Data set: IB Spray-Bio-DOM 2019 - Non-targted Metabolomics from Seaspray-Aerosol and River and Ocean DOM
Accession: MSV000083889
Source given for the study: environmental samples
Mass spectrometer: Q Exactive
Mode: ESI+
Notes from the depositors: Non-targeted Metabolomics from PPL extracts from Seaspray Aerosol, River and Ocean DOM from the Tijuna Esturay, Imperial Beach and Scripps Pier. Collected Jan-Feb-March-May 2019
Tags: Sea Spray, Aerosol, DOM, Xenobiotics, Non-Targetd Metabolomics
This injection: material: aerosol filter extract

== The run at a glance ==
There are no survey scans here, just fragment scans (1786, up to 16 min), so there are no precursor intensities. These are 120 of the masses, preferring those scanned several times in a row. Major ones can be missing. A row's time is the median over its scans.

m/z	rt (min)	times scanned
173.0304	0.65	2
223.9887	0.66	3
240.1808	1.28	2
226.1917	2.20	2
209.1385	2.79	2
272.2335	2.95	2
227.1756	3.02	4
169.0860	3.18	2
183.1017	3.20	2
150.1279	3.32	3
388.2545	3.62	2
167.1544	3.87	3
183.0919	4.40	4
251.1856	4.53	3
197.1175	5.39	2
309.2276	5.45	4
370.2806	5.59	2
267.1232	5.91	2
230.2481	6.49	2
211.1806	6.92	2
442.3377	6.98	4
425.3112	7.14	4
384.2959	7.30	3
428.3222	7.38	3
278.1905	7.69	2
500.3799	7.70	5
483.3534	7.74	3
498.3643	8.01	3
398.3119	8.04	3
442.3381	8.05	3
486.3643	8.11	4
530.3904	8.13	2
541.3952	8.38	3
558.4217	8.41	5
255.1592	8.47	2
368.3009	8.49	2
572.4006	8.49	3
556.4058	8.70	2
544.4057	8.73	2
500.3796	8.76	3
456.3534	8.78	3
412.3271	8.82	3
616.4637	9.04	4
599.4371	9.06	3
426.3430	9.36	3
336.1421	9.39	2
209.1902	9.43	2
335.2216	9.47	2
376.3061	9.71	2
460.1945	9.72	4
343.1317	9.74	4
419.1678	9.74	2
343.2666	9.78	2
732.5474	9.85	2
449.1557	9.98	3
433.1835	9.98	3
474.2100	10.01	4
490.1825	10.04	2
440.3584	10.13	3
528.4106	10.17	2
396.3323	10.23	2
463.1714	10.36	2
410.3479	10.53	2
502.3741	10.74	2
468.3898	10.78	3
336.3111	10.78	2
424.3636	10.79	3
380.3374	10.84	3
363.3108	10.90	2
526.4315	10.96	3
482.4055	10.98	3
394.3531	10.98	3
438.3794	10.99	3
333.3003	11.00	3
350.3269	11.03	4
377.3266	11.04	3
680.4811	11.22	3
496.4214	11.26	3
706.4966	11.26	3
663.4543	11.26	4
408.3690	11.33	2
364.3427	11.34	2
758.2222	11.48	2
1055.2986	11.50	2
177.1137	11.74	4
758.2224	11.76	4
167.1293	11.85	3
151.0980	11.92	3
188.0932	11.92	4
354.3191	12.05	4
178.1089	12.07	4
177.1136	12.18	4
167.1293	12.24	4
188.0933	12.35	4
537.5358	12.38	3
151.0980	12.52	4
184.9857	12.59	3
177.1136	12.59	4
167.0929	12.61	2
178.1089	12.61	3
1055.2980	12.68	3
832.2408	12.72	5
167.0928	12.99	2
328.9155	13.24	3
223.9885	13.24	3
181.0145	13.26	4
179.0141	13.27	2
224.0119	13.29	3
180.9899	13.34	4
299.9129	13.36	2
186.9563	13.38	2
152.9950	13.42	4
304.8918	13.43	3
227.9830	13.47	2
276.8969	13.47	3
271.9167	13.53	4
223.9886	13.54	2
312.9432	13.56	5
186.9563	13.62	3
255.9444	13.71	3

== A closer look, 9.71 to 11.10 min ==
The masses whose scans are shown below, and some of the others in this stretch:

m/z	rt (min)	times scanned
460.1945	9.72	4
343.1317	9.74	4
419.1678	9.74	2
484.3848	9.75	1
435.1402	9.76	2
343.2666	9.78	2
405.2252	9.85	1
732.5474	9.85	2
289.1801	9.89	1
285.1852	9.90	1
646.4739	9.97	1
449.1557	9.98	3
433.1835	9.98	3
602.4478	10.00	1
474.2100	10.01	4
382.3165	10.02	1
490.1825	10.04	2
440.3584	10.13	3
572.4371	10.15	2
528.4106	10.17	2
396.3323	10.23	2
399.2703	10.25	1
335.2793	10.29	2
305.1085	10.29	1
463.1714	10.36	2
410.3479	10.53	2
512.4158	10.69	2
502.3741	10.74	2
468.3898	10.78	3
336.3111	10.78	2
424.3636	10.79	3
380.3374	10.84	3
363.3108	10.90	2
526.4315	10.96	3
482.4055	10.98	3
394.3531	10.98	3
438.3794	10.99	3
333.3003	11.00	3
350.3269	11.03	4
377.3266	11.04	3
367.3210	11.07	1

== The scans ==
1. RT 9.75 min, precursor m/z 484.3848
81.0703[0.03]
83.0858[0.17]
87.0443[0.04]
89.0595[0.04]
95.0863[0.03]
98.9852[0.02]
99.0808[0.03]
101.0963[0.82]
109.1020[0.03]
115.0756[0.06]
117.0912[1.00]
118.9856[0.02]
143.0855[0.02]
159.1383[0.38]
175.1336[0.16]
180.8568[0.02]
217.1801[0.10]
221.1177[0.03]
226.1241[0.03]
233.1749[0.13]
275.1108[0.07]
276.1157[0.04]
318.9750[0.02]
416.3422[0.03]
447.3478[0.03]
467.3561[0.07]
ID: Ion C24H54NO8+, likely [M+NH4]+ of C24H50O8; structure open. (p = 0.96). Class: Organooxygen compounds.
Peaks: m/z 83.0858 C6H11+ | m/z 87.0443 C4H7O2+ | m/z 101.0963 C6H13O+ | m/z 115.0756 C6H11O2+ | m/z 117.0912 C6H13O2+ | m/z 159.1383 C9H19O2+ | m/z 175.1336 C9H19O3+ | m/z 217.1801 C12H25O3+ | m/z 233.1749 C12H25O4+
Chance of each structure for C24H50O8 [M+NH4]+: CCCOC(C)COC(C)COC(C)COC(C)COC(C)COC(C)COC(C)CO 0.20 | CC(O)COC(C)COC(C)COC(C)COC(C)COC(C)COC(C)COC(C)C (in silico) 0.14 | other 0.66

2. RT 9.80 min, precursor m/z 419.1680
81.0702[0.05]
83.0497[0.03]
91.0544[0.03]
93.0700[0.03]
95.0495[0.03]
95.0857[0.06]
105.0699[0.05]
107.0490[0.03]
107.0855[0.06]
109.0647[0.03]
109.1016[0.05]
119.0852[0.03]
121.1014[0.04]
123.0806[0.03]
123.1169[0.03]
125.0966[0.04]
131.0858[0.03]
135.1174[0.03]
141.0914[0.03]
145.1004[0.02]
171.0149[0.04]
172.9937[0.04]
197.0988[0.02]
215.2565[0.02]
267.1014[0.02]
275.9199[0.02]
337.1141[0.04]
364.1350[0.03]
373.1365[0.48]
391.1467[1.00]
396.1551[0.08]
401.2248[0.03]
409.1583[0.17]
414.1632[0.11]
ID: By mass alone: 107.0855 C8H11+, 105.0699 C8H9+, 95.0857 C7H11+, 81.0702 C6H9+. No formula scored well. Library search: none.

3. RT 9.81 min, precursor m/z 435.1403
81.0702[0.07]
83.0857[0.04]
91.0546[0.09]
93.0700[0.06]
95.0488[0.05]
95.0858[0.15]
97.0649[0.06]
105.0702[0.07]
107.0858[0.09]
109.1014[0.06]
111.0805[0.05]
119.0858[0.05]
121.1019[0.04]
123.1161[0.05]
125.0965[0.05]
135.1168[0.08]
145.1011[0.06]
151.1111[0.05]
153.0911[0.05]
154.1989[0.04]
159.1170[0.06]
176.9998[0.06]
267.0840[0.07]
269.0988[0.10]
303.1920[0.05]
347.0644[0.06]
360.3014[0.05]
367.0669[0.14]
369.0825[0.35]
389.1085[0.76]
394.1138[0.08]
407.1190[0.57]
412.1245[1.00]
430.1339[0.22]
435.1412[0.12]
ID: By mass alone: 159.1170 C12H15+, 145.1011 C11H13+, 135.1168 C10H15+, 125.0965 C8H13O+, 111.0805 C7H11O+, 109.1014 C8H13+, 107.0858 C8H11+, 105.0702 C8H9+, 97.0649 C6H9O+, 95.0858 C7H11+, 93.0700 C7H9+, 91.0546 C7H7+, 81.0702 C6H9+. No formula scored well. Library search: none.

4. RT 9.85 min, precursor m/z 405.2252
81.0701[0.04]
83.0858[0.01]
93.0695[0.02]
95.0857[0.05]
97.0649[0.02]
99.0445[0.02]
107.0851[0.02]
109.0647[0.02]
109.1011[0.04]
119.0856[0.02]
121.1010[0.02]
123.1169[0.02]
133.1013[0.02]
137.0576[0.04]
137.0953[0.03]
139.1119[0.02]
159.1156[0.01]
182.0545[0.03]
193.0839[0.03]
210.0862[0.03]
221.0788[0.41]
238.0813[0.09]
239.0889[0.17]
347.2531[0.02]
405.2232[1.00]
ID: Ion C21H34NaO6+, likely [M+Na]+ of C21H34O6; structure open. (p = 0.92).
Peaks: m/z 81.0701 C6H9+ | m/z 93.0695 C7H9+ | m/z 95.0857 C7H11+ | m/z 97.0649 C6H9O+ | m/z 99.0445 C5H7O2+ | m/z 107.0851 C8H11+ | m/z 109.0647 C7H9O+ | m/z 109.1011 C8H13+ | m/z 119.0856 C9H11+ | m/z 121.1010 C9H13+ | m/z 123.1169 C9H15+ | m/z 133.1013 C10H13+ | m/z 137.0576 C6H10NaO2+ | m/z 139.1119 C9H15O+ | m/z 193.0839 C9H14NaO3+ | m/z 221.0788 C10H14NaO4+ | m/z 239.0889 C10H16NaO5+ | m/z 405.2232 C21H34NaO6+ precursor

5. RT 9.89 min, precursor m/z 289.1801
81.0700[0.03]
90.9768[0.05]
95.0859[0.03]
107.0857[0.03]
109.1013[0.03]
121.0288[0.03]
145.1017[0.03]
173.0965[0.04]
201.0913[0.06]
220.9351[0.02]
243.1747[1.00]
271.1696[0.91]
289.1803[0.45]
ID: Ion C18H25O3+, likely [M+H]+ of C18H24O3; structure open. (p = 0.95).
Peaks: m/z 201.0913 C13H13O2+ | m/z 243.1747 C17H23O+ | m/z 271.1696 C18H23O2+ | m/z 289.1803 C18H25O3+ precursor

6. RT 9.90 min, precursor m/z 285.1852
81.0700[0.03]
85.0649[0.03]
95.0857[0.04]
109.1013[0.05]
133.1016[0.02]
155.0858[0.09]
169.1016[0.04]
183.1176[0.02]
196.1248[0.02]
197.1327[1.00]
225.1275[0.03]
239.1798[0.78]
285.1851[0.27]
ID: The ion is C19H25O2+. (p = 1.00).
Peaks: m/z 109.1013 C8H13+ | m/z 155.0858 C12H11+ | m/z 197.1327 C15H17+ | m/z 239.1798 C18H23+ | m/z 285.1851 C19H25O2+ precursor

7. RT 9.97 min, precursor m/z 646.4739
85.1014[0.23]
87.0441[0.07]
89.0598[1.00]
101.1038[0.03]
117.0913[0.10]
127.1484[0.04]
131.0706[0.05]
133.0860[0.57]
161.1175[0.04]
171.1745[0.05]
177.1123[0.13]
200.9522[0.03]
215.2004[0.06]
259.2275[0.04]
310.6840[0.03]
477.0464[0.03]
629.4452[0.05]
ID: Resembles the [M+NH4]+ spectrum of Polidocanol (CCCCCCCCCCCCOCCOCCOCCOCCOCCOCCOCCOCCOCCO, m/z 600.4681); the precursor differs by +CH2O2. So [M+NH4]+ of C31H64O12. The scaffold is a hypothesis.
Peaks: m/z 85.1014 C6H13+ | m/z 87.0441 C4H7O2+ | m/z 89.0598 C4H9O2+ | m/z 117.0913 C6H13O2+ | m/z 127.1484 C9H19+ | m/z 131.0706 C6H11O3+ | m/z 133.0860 C6H13O3+ | m/z 161.1175 C8H17O3+ | m/z 177.1123 C8H17O4+ | m/z 215.2004 C13H27O2+ | m/z 259.2275 C15H31O3+

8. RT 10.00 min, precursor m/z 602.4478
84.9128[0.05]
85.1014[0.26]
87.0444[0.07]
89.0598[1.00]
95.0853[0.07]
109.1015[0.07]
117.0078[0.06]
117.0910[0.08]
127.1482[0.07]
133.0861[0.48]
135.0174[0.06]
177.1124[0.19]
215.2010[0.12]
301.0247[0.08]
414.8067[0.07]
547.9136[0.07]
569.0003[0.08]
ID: Ion C29H64NO11+, likely [M+NH4]+ of C29H60O11; structure open. (p = 0.93). Class: Organooxygen compounds.
Peaks: m/z 85.1014 C6H13+ | m/z 87.0444 C4H7O2+ | m/z 89.0598 C4H9O2+ | m/z 95.0853 C7H11+ | m/z 109.1015 C8H13+ | m/z 117.0910 C6H13O2+ | m/z 127.1482 C9H19+ | m/z 133.0861 C6H13O3+ | m/z 177.1124 C8H17O4+ | m/z 215.2010 C13H27O2+
Chance of each structure for C29H60O11 [M+NH4]+: CCCCCCCCCOCCOCCOCCOCCOCCOCCOCCOCCOCCOCCO 0.26 | other 0.74

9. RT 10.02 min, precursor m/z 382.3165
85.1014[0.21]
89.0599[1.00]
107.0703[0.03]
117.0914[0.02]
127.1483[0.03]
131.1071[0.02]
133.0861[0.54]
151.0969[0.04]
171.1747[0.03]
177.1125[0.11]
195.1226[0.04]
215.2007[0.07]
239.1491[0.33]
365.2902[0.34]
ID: Ion C19H44NO6+, likely [M+NH4]+ of C19H40O6; structure open. (p = 1.00). Class: Organooxygen compounds.
Peaks: m/z 85.1014 C6H13+ | m/z 89.0599 C4H9O2+ | m/z 133.0861 C6H13O3+ | m/z 177.1125 C8H17O4+ | m/z 239.1491 C10H23O6+ | m/z 365.2902 C19H41O6+

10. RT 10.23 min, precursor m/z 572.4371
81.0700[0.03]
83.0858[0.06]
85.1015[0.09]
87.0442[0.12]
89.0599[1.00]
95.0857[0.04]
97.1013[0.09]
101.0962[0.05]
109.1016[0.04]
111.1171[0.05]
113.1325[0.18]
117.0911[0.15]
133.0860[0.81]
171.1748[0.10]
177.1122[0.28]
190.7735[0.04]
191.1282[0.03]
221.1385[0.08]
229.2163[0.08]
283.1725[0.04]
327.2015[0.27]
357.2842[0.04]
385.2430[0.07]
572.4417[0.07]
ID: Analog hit: Polidocanol | CCCCCCCCCCCCOCCOCCOCCOCCOCCOCCOCCOCCOCCO | [M+NH4]+ | delta -28.0313 | -C2H4. That gives C28H58O10 ([M+NH4]+). Treat the relationship as a lead only.
Peaks: m/z 83.0858 C6H11+ | m/z 85.1015 C6H13+ | m/z 87.0442 C4H7O2+ | m/z 89.0599 C4H9O2+ | m/z 97.1013 C7H13+ | m/z 111.1171 C8H15+ | m/z 113.1325 C8H17+ | m/z 117.0911 C6H13O2+ | m/z 133.0860 C6H13O3+ | m/z 177.1122 C8H17O4+ | m/z 221.1385 C10H21O5+ | m/z 229.2163 C14H29O2+ | m/z 327.2015 C14H31O8+ | m/z 572.4417 C28H62NO10+ precursor

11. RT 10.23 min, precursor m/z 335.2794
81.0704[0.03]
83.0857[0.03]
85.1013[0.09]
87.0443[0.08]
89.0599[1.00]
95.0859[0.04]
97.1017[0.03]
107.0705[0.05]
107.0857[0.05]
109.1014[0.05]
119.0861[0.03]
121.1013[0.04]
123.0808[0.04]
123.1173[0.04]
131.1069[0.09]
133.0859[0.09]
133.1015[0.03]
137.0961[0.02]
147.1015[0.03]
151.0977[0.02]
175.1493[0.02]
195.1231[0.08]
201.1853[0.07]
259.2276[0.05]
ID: Ion C18H39O5+, likely [M+H]+ of C18H38O5; structure open. (p = 0.94). Class: Organooxygen compounds.
Peaks: m/z 85.1013 C6H13+ | m/z 87.0443 C4H7O2+ | m/z 95.0859 C7H11+ | m/z 107.0705 C4H11O3+ | m/z 107.0857 C8H11+ | m/z 109.1014 C8H13+ | m/z 123.0808 C8H11O+ | m/z 131.1069 C7H15O2+ | m/z 195.1231 C8H19O5+ | m/z 201.1853 C12H25O2+ | m/z 259.2276 C15H31O3+

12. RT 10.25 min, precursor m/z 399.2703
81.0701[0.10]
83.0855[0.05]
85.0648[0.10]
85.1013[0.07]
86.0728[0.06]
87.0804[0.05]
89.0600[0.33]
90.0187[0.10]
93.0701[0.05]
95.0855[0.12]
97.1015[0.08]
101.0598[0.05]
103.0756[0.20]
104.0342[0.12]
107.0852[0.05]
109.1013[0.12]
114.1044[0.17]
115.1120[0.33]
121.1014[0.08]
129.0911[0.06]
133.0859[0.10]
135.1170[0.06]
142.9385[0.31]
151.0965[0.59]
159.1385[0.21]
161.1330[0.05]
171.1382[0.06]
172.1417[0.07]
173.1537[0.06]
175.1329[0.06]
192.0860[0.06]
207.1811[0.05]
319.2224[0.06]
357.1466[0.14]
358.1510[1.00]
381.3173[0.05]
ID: Best ion formula, uncertain: C17H39N2O8+. Another ion of the same compound would help confirm this. (p = 0.75).
Peaks: m/z 81.0701 C6H9+ | m/z 83.0855 C6H11+ | m/z 85.0648 C5H9O+ | m/z 85.1013 C6H13+ | m/z 87.0804 C5H11O+ | m/z 89.0600 C4H9O2+ | m/z 90.0187 C2H4NO3+ | m/z 93.0701 C7H9+ | m/z 95.0855 C7H11+ | m/z 97.1015 C7H13+ | m/z 101.0598 C5H9O2+ | m/z 103.0756 C5H11O2+ | m/z 104.0342 C3H6NO3+ | m/z 107.0852 C8H11+ | m/z 109.1013 C8H13+ | m/z 115.1120 C7H15O+ | m/z 121.1014 C9H13+ | m/z 129.0911 C7H13O2+ | m/z 133.0859 C6H13O3+ | m/z 135.1170 C10H15+ | m/z 151.0965 C6H15O4+ | m/z 159.1385 C9H19O2+ | m/z 161.1330 C12H17+ | m/z 171.1382 C10H19O2+ | m/z 173.1537 C10H21O2+ | m/z 175.1329 C9H19O3+ | m/z 192.0860 C7H14NO5+ | m/z 319.2224 C15H31N2O5+

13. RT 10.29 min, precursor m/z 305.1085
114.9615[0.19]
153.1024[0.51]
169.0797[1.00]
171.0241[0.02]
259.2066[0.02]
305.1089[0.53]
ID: C12H21N2O3PS, seen as [M+H]+; assigned to diazinon, CCOP(=S)(OCC)Oc1cc(C)nc(C(C)C)n1. (p = 0.93). Class: Carboxylic acids and derivatives.
Peaks: m/z 114.9615 H4O3PS+ | m/z 169.0797 C8H13N2S+ | m/z 305.1089 C12H22N2O3PS+ precursor
Chance of each structure for C12H21N2O3PS [M+H]+: diazinon, CCOP(=S)(OCC)Oc1cc(C)nc(C(C)C)n1 0.93 | other 0.07

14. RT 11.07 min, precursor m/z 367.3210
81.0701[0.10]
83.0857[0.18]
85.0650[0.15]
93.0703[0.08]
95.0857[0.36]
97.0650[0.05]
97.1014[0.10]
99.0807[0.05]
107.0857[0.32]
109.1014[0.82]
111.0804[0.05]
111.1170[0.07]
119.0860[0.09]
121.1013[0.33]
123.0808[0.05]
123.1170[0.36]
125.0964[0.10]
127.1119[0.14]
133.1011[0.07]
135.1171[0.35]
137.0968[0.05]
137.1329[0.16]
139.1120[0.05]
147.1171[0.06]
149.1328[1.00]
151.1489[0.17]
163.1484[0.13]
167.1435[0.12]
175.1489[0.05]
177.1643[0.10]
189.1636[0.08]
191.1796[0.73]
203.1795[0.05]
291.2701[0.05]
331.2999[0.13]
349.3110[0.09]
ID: Level 3: related to FA 20:2, with +C3H6O (+58.0419 Da). So [M+H]+ of C23H42O3. The formula is firmer than the structure.
Peaks: m/z 81.0701 C6H9+ | m/z 83.0857 C6H11+ | m/z 85.0650 C5H9O+ | m/z 93.0703 C7H9+ | m/z 95.0857 C7H11+ | m/z 97.0650 C6H9O+ | m/z 97.1014 C7H13+ | m/z 99.0807 C6H11O+ | m/z 107.0857 C8H11+ | m/z 109.1014 C8H13+ | m/z 111.0804 C7H11O+ | m/z 111.1170 C8H15+ | m/z 119.0860 C9H11+ | m/z 121.1013 C9H13+ | m/z 123.0808 C8H11O+ | m/z 123.1170 C9H15+ | m/z 125.0964 C8H13O+ | m/z 133.1011 C10H13+ | m/z 135.1171 C10H15+ | m/z 137.0968 C9H13O+ | m/z 137.1329 C10H17+ | m/z 139.1120 C9H15O+ | m/z 147.1171 C11H15+ | m/z 149.1328 C11H17+ | m/z 151.1489 C11H19+ | m/z 163.1484 C12H19+ | m/z 167.1435 C11H19O+ | m/z 175.1489 C13H19+ | m/z 177.1643 C13H21+ | m/z 189.1636 C14H21+ | m/z 191.1796 C14H23+ | m/z 331.2999 C23H39O+ | m/z 349.3110 C23H41O2+

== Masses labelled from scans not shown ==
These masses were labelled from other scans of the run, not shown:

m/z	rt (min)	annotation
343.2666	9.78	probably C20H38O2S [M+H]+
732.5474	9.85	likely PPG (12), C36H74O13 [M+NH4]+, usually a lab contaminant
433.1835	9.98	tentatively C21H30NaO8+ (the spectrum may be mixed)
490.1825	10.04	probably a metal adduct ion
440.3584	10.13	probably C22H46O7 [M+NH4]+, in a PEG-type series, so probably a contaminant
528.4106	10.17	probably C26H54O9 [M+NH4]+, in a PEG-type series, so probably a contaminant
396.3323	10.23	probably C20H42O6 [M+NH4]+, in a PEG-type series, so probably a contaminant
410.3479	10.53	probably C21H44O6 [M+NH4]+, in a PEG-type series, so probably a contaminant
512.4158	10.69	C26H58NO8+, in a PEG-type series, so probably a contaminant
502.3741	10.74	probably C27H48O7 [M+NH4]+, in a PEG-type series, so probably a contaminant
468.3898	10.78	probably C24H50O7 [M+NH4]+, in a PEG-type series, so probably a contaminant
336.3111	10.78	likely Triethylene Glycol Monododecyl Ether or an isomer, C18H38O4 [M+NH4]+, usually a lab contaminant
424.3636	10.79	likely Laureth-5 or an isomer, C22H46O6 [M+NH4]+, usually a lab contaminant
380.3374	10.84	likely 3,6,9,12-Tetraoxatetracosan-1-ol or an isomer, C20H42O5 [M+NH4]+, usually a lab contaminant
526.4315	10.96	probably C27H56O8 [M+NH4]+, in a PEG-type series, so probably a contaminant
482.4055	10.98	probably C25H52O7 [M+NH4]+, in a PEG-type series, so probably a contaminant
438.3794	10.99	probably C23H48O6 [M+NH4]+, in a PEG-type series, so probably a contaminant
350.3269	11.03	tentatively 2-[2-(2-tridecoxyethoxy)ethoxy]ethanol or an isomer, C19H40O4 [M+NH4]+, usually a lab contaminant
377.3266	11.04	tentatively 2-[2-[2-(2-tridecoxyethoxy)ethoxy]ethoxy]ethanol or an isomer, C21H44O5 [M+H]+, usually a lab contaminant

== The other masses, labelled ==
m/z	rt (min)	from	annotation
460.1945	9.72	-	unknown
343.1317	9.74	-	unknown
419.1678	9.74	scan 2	unknown
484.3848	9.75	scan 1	probably C24H50O8 [M+NH4]+, in a PEG-type series, so probably a contaminant
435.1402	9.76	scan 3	unknown
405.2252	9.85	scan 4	probably C21H34O6 [M+Na]+
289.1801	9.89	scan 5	probably C18H24O3 [M+H]+
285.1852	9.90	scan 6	C19H25O2+
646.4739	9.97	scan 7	probably C31H64O12 [M+NH4]+, in a PEG-type series, so probably a contaminant
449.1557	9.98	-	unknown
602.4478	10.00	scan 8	probably C29H60O11 [M+NH4]+, in a PEG-type series, so probably a contaminant
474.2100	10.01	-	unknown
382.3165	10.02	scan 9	probably C19H40O6 [M+NH4]+, in a PEG-type series, so probably a contaminant
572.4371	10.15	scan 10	probably C28H58O10 [M+NH4]+, in a PEG-type series, so probably a contaminant
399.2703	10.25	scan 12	tentatively C17H39N2O8+
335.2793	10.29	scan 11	probably C18H38O5 [M+H]+
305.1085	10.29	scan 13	diazinon, C12H21N2O3PS [M+H]+
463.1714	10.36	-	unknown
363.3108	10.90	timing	probably [M+H]+ of the molecule that gives 380.3374 (likely 3,6,9,12-Tetraoxatetracosan-1-ol or an isomer), usually a lab contaminant
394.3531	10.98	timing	probably [M+NH4]+ of the molecule that gives 377.3266 (C21H44O5), usually a lab contaminant
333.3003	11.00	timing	probably [M+H]+ of the molecule that gives 350.3269 (tentatively 2-[2-(2-tridecoxyethoxy)ethoxy]ethanol or an isomer), usually a lab contaminant
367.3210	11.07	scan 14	probably C23H42O3 [M+H]+

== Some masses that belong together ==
- At 10.84 min, 2 masses probably come from one molecule, likely 3,6,9,12-Tetraoxatetracosan-1-ol or an isomer (C20H42O5), usually a lab contaminant: 380.3374 [M+NH4]+ and 363.3108 [M+H]+.
- At 11.03 min, 2 masses probably come from one molecule, tentatively 2-[2-(2-tridecoxyethoxy)ethoxy]ethanol or an isomer (C19H40O4), usually a lab contaminant: 350.3269 [M+NH4]+ and 333.3003 [M+H]+.
- At 11.04 min, 2 masses probably come from one molecule, tentatively 2-[2-[2-(2-tridecoxyethoxy)ethoxy]ethoxy]ethanol or an isomer (C21H44O5), usually a lab contaminant: 377.3266 [M+H]+ and 394.3531 [M+NH4]+.